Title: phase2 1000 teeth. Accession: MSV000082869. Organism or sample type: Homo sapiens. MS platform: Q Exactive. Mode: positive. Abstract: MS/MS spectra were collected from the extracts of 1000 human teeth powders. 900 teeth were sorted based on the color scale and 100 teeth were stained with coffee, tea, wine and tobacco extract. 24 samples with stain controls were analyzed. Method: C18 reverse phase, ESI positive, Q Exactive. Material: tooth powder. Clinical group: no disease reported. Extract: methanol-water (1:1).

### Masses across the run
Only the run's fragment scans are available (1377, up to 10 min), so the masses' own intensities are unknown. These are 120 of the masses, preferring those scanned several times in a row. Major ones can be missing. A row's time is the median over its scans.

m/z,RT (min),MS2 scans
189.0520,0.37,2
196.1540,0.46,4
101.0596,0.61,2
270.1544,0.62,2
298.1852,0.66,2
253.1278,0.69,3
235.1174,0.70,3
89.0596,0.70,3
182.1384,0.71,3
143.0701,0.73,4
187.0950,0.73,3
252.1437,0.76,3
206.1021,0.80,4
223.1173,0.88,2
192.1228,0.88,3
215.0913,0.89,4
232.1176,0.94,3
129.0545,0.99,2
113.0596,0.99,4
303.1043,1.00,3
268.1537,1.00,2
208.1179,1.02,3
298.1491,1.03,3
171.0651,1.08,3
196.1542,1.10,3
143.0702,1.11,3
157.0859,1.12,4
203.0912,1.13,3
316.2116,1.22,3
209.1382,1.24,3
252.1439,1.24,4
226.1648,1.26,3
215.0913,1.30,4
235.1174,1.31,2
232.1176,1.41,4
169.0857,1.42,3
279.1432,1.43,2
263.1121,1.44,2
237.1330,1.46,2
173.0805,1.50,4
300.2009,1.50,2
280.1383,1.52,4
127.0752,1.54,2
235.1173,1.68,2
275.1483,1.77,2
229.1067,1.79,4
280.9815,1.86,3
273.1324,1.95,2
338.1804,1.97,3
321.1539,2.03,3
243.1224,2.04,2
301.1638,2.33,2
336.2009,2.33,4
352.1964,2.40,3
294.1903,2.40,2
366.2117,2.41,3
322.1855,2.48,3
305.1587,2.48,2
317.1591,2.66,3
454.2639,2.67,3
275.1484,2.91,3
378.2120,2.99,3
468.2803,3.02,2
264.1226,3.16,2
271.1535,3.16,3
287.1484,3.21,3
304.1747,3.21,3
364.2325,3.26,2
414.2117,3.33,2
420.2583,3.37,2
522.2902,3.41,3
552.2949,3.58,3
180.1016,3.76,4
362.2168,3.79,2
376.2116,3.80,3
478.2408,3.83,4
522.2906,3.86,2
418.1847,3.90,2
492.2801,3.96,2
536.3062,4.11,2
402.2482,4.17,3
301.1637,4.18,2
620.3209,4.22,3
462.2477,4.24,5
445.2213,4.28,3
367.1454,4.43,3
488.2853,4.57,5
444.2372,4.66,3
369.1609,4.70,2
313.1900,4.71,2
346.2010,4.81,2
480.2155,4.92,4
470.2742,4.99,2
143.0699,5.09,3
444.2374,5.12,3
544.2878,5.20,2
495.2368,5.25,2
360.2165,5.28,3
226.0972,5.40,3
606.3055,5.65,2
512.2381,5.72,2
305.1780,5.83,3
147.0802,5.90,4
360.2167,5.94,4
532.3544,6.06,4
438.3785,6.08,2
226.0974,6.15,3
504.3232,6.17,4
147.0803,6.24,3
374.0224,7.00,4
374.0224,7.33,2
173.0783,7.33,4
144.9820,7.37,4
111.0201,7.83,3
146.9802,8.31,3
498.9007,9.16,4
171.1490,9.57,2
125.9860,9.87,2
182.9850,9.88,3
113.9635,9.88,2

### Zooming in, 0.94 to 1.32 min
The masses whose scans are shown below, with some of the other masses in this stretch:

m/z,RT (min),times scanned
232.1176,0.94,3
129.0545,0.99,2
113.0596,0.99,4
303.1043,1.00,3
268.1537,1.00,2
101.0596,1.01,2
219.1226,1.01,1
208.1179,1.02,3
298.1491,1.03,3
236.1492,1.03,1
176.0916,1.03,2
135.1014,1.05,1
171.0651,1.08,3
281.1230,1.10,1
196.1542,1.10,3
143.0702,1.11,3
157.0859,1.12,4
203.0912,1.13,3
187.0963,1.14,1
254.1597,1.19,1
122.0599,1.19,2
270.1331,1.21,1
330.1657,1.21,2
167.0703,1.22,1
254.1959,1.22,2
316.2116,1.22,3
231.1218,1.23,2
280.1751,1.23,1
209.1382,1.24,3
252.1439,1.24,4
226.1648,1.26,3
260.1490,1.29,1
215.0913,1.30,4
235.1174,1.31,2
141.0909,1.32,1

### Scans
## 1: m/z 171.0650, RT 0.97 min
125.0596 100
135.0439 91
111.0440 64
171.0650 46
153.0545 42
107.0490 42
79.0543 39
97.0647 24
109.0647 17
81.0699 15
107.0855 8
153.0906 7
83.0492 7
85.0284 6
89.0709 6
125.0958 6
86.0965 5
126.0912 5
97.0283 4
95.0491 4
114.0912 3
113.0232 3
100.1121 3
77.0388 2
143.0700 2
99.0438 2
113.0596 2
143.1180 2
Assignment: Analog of Hydroxyphenyllactic acid (O=C(O)C(O)Cc1ccc(O)cc1); mass difference -12.0000, -C. 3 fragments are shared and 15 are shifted. Ion C8H11O4+, neutral C8H10O4. The link is tentative.
Peak assignments: 79.0543 = C6H7+ (C2H4O4 lost) | 81.0699 = C6H9+ (C2H2O4 lost) | 83.0492 = C5H7O+ (C3H4O3 lost) | 85.0284 = C4H5O2+ (C4H6O2 lost) | 95.0491 = C6H7O+ (C2H4O3 lost) | 97.0647 = C6H9O+ (C2H2O3 lost) | 107.0490 = C7H7O+ (CH2O2 + H2O lost) | 109.0647 = C7H9O+ (CH2O3 lost) | 111.0440 = C6H7O2+ (C2H4O2 lost) | 113.0596 = C6H9O2+ (C2H2O2 lost) | 125.0596 = C7H9O2+ (CH2O2 lost) | 135.0439 = C8H7O2+ (2 H2O lost) | 153.0545 = C8H9O3+ (H2O lost) | 171.0650 = C8H11O4+ (precursor)

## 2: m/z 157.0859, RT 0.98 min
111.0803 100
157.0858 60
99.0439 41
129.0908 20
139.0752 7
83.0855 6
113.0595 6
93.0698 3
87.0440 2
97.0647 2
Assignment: Composition C8H13O3+; not identified further. Confidence 1.00.
Peak assignments: 83.0855 = C6H11+ (C2H2O3 lost) | 99.0439 = C5H7O2+ (C3H6O lost) | 111.0803 = C7H11O+ (CH2O2 lost) | 113.0595 = C6H9O2+ (C2H4O lost) | 129.0908 = C7H13O2+ (CO lost) | 139.0752 = C8H11O2+ (H2O lost) | 157.0858 = C8H13O3+ (precursor)

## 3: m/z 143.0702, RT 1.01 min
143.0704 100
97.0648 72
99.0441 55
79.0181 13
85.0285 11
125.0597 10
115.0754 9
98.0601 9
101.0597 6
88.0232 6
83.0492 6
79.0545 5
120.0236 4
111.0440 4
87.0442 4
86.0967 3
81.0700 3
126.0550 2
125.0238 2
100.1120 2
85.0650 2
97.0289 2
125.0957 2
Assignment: Composition C7H11O3+; not identified further. Confidence 0.99.
Peak assignments: 79.0181 = C5H3O+ | 79.0545 = C6H7+ (CH2O2 + H2O lost) | 83.0492 = C5H7O+ (C2H4O2 lost) | 85.0285 = C4H5O2+ (C3H6O lost) | 87.0442 = C4H7O2+ (C3H4O lost) | 97.0648 = C6H9O+ (CH2O2 lost) | 99.0441 = C5H7O2+ (C2H4O lost) | 101.0597 = C5H9O2+ (C2H2O lost) | 111.0440 = C6H7O2+ (CH4O lost) | 115.0754 = C6H11O2+ (CO lost) | 125.0597 = C7H9O2+ (H2O lost) | 143.0704 = C7H11O3+ (precursor)

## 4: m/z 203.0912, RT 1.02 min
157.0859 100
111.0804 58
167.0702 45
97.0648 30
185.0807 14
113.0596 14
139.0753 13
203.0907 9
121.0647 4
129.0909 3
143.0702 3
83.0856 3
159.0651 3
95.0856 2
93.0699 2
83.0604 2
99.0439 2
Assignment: Ion C9H15O5+, likely [M+H]+ of C9H14O5; structure open. Confidence 0.73.
Peak assignments: 97.0648 = C6H9O+ (C3H6O4 lost) | 111.0804 = C7H11O+ (C2H4O4 lost) | 113.0596 = C6H9O2+ (C3H6O3 lost) | 139.0753 = C8H11O2+ (CH2O2 + H2O lost) | 157.0859 = C8H13O3+ (CH2O2 lost) | 167.0702 = C9H11O3+ (2 H2O lost) | 185.0807 = C9H13O4+ (H2O lost) | 203.0907 = C9H15O5+ (precursor)

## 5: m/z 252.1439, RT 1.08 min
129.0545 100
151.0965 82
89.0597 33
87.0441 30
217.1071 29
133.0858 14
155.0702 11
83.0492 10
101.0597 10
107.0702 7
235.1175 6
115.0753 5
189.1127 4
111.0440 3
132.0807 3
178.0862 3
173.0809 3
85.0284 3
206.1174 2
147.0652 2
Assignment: Ion C10H22NO6+, likely [M+NH4]+ of C10H18O6; structure open. Confidence 1.00.
Candidates for C10H18O6 [M+NH4]+, with the chance of each: 0.11 2-[2-(2-hydroxyethoxy)ethoxy]ethyl 3-oxobutanoate, CC(=O)CC(=O)OCCOCCOCCO | 0.06 CC(=COCCOCCOCCO)C(=O)O | 0.83 not listed
Peak assignments: 83.0492 = C5H7O+ | 87.0441 = C4H7O2+ (C6H15NO4 lost) | 89.0597 = C4H9O2+ (C6H13NO4 lost) | 101.0597 = C5H9O2+ (C5H13NO4 lost) | 107.0702 = C4H11O3+ (C6H11NO3 lost) | 115.0753 = C6H11O2+ (C4H11NO4 lost) | 129.0545 = C6H9O3+ | 133.0858 = C6H13O3+ (C4H9NO3 lost) | 151.0965 = C6H15O4+ (C4H7NO2 lost) | 155.0702 = C8H11O3+ | 217.1071 = C10H17O5+ (H2O + NH3 lost) | 235.1175 = C10H19O6+ (NH3 lost)

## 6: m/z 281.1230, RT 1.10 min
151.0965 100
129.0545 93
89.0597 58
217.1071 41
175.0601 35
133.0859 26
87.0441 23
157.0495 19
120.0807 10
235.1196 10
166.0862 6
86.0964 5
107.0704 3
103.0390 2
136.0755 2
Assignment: Neutral losses: CH2O2 + H2O to 217.1071. Tentative formulas, best first: C11H21O8+ 0.86. The first would be C11H20O8 as [M+H]+. Under C11H21O8+: assigned product ions: 217.1071 C10H17O5+, 175.0601 C7H11O5+, 151.0965 C6H15O4+, 133.0859 C6H13O3+, 129.0545 C6H9O3+, 89.0597 C4H9O2+, 87.0441 C4H7O2+.

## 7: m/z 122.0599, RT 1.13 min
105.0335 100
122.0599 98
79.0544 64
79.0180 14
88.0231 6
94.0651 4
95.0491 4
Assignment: Composition C7H8NO+; not identified further. Confidence 1.00.
Peak assignments: 79.0180 = C5H3O+ (C2H5N lost) | 79.0544 = C6H7+ (HNCO lost) | 105.0335 = C7H5O+ (NH3 lost) | 122.0599 = C7H8NO+ (precursor)

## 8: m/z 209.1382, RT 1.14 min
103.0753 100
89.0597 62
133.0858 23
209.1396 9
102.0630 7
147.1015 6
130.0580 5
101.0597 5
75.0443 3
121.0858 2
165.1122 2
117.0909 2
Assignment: Composition C9H21O5+; not identified further. Confidence 1.00.
Peak assignments: 89.0597 = C4H9O2+ (C5H12O3 lost) | 101.0597 = C5H9O2+ | 103.0753 = C5H11O2+ (C4H10O3 lost) | 133.0858 = C6H13O3+ (C3H8O2 lost) | 147.1015 = C7H15O3+ (C2H6O2 lost) | 209.1396 = C9H21O5+ (precursor)

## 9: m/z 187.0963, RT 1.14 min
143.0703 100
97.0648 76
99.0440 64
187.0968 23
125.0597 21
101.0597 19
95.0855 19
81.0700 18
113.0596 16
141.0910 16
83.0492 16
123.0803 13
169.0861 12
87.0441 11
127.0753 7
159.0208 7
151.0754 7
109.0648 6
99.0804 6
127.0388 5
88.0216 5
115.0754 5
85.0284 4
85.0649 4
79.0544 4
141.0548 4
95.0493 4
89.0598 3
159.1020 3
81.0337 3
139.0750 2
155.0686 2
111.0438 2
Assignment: Composition C9H15O4+; not identified further. Confidence 1.00.
Peak assignments: 79.0544 = C6H7+ (C3H8O4 lost) | 81.0700 = C6H9+ (C3H6O4 lost) | 83.0492 = C5H7O+ (C4H8O3 lost) | 85.0284 = C4H5O2+ (C5H10O2 lost) | 85.0649 = C5H9O+ (C4H6O3 lost) | 87.0441 = C4H7O2+ (C5H8O2 lost) | 95.0493 = C6H7O+ (C3H8O3 lost) | 95.0855 = C7H11+ (C2H4O4 lost) | 97.0648 = C6H9O+ (C3H6O3 lost) | 99.0440 = C5H7O2+ (C4H8O2 lost) | 99.0804 = C6H11O+ (C3H4O3 lost) | 101.0597 = C5H9O2+ (C4H6O2 lost) | 109.0648 = C7H9O+ (C2H6O3 lost) | 113.0596 = C6H9O2+ (C3H6O2 lost) | 115.0754 = C6H11O2+ (C3H4O2 lost) | 123.0803 = C8H11O+ (CH2O2 + H2O lost) | 125.0597 = C7H9O2+ (C2H6O2 lost) | 127.0388 = C6H7O3+ (C3H8O lost) | 127.0753 = C7H11O2+ (C2H4O2 lost) | 141.0548 = C7H9O3+ (C2H6O lost) | 141.0910 = C8H13O2+ (CH2O2 lost) | 143.0703 = C7H11O3+ (C2H4O lost) | 151.0754 = C9H11O2+ (2 H2O lost) | 169.0861 = C9H13O3+ (H2O lost) | 187.0968 = C9H15O4+ (precursor)

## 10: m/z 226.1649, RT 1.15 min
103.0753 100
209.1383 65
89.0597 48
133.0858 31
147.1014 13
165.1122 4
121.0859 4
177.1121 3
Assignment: Likely COCCOCCOCCOCCO (C9H20O5, [M+NH4]+). Confidence 0.81. Likely class: Organooxygen compounds.
Candidates for C9H20O5 [M+NH4]+, with the chance of each: 0.81 COCCOCCOCCOCCO | 0.19 not listed
Peak assignments: 89.0597 = C4H9O2+ | 103.0753 = C5H11O2+ from *CCOCCOC | 133.0858 = C6H13O3+ | 147.1014 = C7H15O3+ from *CCOCCOCCOC | 165.1122 = C7H17O4+ (C2H7NO lost) | 209.1383 = C9H21O5+ (NH3 lost)

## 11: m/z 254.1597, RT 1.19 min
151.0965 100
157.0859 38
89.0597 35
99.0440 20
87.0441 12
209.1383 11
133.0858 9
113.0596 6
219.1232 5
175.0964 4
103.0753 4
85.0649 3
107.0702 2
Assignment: Ion C10H24NO6+, likely [M+NH4]+ of C10H20O6; structure open. Confidence 0.94.
Peak assignments: 87.0441 = C4H7O2+ | 89.0597 = C4H9O2+ (C6H15NO4 lost) | 99.0440 = C5H7O2+ | 103.0753 = C5H11O2+ (C5H13NO4 lost) | 113.0596 = C6H9O2+ | 133.0858 = C6H13O3+ (C4H11NO3 lost) | 151.0965 = C6H15O4+ (C4H9NO2 lost) | 157.0859 = C8H13O3+ | 175.0964 = C8H15O4+ | 209.1383 = C9H21O5+ (CH3NO lost) | 219.1232 = C10H19O5+ (H2O + NH3 lost)

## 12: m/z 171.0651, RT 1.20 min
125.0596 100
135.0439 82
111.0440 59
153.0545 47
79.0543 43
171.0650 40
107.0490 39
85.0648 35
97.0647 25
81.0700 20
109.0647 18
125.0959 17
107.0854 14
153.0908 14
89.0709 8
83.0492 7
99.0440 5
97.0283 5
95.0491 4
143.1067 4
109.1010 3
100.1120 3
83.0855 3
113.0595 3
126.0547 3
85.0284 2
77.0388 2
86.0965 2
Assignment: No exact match. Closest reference: Hydroxyphenyllactic acid, O=C(O)C(O)Cc1ccc(O)cc1 ([M+H]+ 183.0652), shifted by -12.0000 (-C). (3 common, 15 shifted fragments) Ion C8H11O4+, neutral C8H10O4. The link is tentative.
Peak assignments: 79.0543 = C6H7+ (C2H4O4 lost) | 81.0700 = C6H9+ (C2H2O4 lost) | 83.0492 = C5H7O+ (C3H4O3 lost) | 83.0855 = C6H11+ (C2O4 lost) | 85.0284 = C4H5O2+ (C4H6O2 lost) | 85.0648 = C5H9O+ (C3H2O3 lost) | 95.0491 = C6H7O+ (C2H4O3 lost) | 97.0647 = C6H9O+ (C2H2O3 lost) | 107.0490 = C7H7O+ (CH2O2 + H2O lost) | 109.0647 = C7H9O+ (CH2O3 lost) | 111.0440 = C6H7O2+ (C2H4O2 lost) | 113.0595 = C6H9O2+ (C2H2O2 lost) | 125.0596 = C7H9O2+ (CH2O2 lost) | 135.0439 = C8H7O2+ (2 H2O lost) | 153.0545 = C8H9O3+ (H2O lost) | 171.0650 = C8H11O4+ (precursor)

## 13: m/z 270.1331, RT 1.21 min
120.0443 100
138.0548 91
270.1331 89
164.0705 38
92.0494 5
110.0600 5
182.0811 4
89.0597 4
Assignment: Composition C13H20NO5+; not identified further. Confidence 0.96.
Peak assignments: 89.0597 = C4H9O2+ (C9H11NO3 lost) | 92.0494 = C6H6N+ (C7H14O5 lost) | 110.0600 = C6H8NO+ (C7H12O4 lost) | 120.0443 = C7H6NO+ (C6H14O4 lost) | 138.0548 = C7H8NO2+ (C6H12O3 lost) | 164.0705 = C9H10NO2+ (C4H10O3 lost) | 182.0811 = C9H12NO3+ (C4H8O2 lost) | 270.1331 = C13H20NO5+ (precursor)

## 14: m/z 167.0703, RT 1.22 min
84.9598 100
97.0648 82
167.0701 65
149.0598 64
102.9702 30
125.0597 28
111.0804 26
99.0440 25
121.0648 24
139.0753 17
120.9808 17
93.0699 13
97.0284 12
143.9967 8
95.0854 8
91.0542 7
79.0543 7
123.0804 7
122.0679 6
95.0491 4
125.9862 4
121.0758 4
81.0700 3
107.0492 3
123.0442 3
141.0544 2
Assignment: Ion C9H11O3+, likely [M+H]+ of C9H10O3; structure open. Confidence 0.81.
Candidates for C9H10O3 [M+H]+, with the chance of each: 0.06 3-phenyllactic acid, O=C(O)C(O)Cc1ccccc1 | 0.04 3-[5-(hydroxymethyl)furan-2-yl]-2-methylprop-2-enal, CC(C=O)=Cc1ccc(CO)o1 | 0.90 not listed
Peak assignments: 79.0543 = C6H7+ (C3H4O3 lost) | 91.0542 = C7H7+ (C2H4O3 lost) | 93.0699 = C7H9+ (C2H2O3 lost) | 95.0491 = C6H7O+ (C3H4O2 lost) | 95.0854 = C7H11+ (C2O3 lost) | 97.0284 = C5H5O2+ (C4H6O lost) | 97.0648 = C6H9O+ (C3H2O2 lost) | 99.0440 = C5H7O2+ (C4H4O lost) | 111.0804 = C7H11O+ (C2O2 lost) | 121.0648 = C8H9O+ (CH2O2 lost) | 123.0804 = C8H11O+ (CO2 lost) | 125.0597 = C7H9O2+ (C2H2O lost) | 139.0753 = C8H11O2+ (CO lost) | 149.0598 = C9H9O2+ (H2O lost) | 167.0701 = C9H11O3+ (precursor)

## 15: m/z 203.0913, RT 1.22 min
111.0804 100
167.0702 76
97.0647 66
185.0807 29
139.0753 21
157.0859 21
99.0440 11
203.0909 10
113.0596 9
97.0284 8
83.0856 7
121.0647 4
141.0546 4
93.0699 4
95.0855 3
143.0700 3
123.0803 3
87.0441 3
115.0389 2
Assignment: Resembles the [M+H-H2O]+ spectrum of Quinic acid (O=C(O)C1(O)CC(O)C(O)C(O)C1, m/z 175.0601); the precursor differs by +C2H4. 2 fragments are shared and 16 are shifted. That gives C9H15O5+. The link is tentative.
Peak assignments: 83.0856 = C6H11+ (C3H4O5 lost) | 87.0441 = C4H7O2+ (C5H8O3 lost) | 93.0699 = C7H9+ (C2H6O5 lost) | 95.0855 = C7H11+ (C2H4O5 lost) | 97.0284 = C5H5O2+ (C4H10O3 lost) | 97.0647 = C6H9O+ (C3H6O4 lost) | 111.0804 = C7H11O+ (C2H4O4 lost) | 113.0596 = C6H9O2+ (C3H6O3 lost) | 115.0389 = C5H7O3+ (C4H8O2 lost) | 121.0647 = C8H9O+ | 123.0803 = C8H11O+ (CH4O4 lost) | 139.0753 = C8H11O2+ (CH2O2 + H2O lost) | 141.0546 = C7H9O3+ (C2H6O2 lost) | 143.0700 = C7H11O3+ (C2H4O2 lost) | 157.0859 = C8H13O3+ (CH2O2 lost) | 167.0702 = C9H11O3+ (2 H2O lost) | 185.0807 = C9H13O4+ (H2O lost) | 203.0909 = C9H15O5+ (precursor)

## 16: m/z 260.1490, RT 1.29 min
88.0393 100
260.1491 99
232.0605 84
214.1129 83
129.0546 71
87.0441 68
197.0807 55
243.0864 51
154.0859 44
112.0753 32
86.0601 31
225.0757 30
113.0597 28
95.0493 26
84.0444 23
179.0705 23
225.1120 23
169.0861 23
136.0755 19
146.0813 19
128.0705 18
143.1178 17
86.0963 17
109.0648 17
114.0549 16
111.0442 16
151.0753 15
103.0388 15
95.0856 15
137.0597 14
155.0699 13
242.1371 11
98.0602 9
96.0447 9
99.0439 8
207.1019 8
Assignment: Ion C12H22NO5+, likely [M+H]+ of C12H21NO5; structure open. Confidence 0.71.
Peak assignments: 84.0444 = C4H6NO+ (C8H16O4 lost) | 86.0601 = C4H8NO+ (C8H14O4 lost) | 86.0963 = C5H12N+ (C7H10O5 lost) | 87.0441 = C4H7O2+ (C8H15NO3 lost) | 88.0393 = C3H6NO2+ (C9H16O3 lost) | 95.0493 = C6H7O+ (C6H15NO4 lost) | 95.0856 = C7H11+ (C5H11NO5 lost) | 96.0447 = C5H6NO+ (C7H16O4 lost) | 98.0602 = C5H8NO+ (C7H14O4 lost) | 99.0439 = C5H7O2+ (C7H15NO3 lost) | 103.0388 = C4H7O3+ (C8H15NO2 lost) | 109.0648 = C7H9O+ (C5H13NO4 lost) | 111.0442 = C6H7O2+ (C6H15NO3 lost) | 112.0753 = C6H10NO+ (C6H12O4 lost) | 113.0597 = C6H9O2+ (C6H13NO3 lost) | 114.0549 = C5H8NO2+ (C7H14O3 lost) | 128.0705 = C6H10NO2+ (C6H12O3 lost) | 129.0546 = C6H9O3+ (C6H13NO2 lost) | 136.0755 = C8H10NO+ | 137.0597 = C8H9O2+ | 146.0813 = C6H12NO3+ (C6H10O2 lost) | 151.0753 = C9H11O2+ | 154.0859 = C8H12NO2+ (C4H10O3 lost) | 155.0699 = C8H11O3+ (C4H11NO2 lost) | 169.0861 = C9H13O3+ (C3H9NO2 lost) | 179.0705 = C10H11O3+ | 197.0807 = C10H13O4+ | 207.1019 = C12H15O3+ (2 H2O + NH3 lost) | 225.1120 = C12H17O4+ (H2O + NH3 lost) | 260.1491 = C12H22NO5+ (precursor)

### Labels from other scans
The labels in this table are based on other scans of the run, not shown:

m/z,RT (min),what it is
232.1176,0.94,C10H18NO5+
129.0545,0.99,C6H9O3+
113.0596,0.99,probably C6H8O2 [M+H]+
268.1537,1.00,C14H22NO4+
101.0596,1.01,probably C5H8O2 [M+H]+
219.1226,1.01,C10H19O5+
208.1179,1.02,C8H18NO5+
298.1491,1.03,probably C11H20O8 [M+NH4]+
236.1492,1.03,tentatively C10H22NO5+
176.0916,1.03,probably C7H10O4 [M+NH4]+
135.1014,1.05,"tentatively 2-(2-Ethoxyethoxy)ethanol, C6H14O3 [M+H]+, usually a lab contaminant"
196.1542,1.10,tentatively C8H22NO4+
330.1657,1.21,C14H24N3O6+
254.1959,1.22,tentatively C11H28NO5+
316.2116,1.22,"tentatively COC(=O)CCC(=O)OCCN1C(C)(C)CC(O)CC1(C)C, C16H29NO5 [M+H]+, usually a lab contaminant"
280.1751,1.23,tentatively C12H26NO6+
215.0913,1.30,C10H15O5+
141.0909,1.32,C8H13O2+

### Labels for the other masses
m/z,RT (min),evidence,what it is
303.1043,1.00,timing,probably [M+Na]+ of the molecule that gives 298.1491 (C11H20O8)
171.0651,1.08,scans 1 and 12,probably C8H10O4 [M+H]+
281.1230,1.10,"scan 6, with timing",probably [M+H]+ of the molecule that gives 298.1491 (C11H20O8)
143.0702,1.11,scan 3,C7H11O3+
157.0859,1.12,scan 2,C8H13O3+
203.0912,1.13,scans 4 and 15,probably C9H14O5 [M+H]+
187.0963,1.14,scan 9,C9H15O4+
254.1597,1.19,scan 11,probably C10H20O6 [M+NH4]+
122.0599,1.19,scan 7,C7H8NO+
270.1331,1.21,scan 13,C13H20NO5+
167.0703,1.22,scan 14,probably C9H10O3 [M+H]+
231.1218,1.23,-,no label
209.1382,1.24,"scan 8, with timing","probably [M+H]+ of the molecule that gives 226.1648 (likely COCCOCCOCCOCCO), usually a lab contaminant"
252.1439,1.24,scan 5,probably C10H18O6 [M+NH4]+
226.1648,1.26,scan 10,"likely COCCOCCOCCOCCO, C9H20O5 [M+NH4]+, usually a lab contaminant"
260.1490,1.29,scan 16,probably C12H21NO5 [M+H]+
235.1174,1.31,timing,probably [M+H]+ of the molecule that gives 252.1439 (C10H18O6)

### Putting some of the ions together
- At 1.03 min, 3 masses probably come from one molecule, C11H20O8: 298.1491 [M+NH4]+, 281.1230 [M+H]+ and 303.1043 [M+Na]+.
- At 1.24 min, 2 masses probably come from one molecule, C10H18O6: 252.1439 [M+NH4]+ and 235.1174 [M+H]+.
- At 1.26 min, 2 masses probably come from one molecule, likely COCCOCCOCCOCCO (C9H20O5), usually a lab contaminant: 226.1648 [M+NH4]+ and 209.1382 [M+H]+.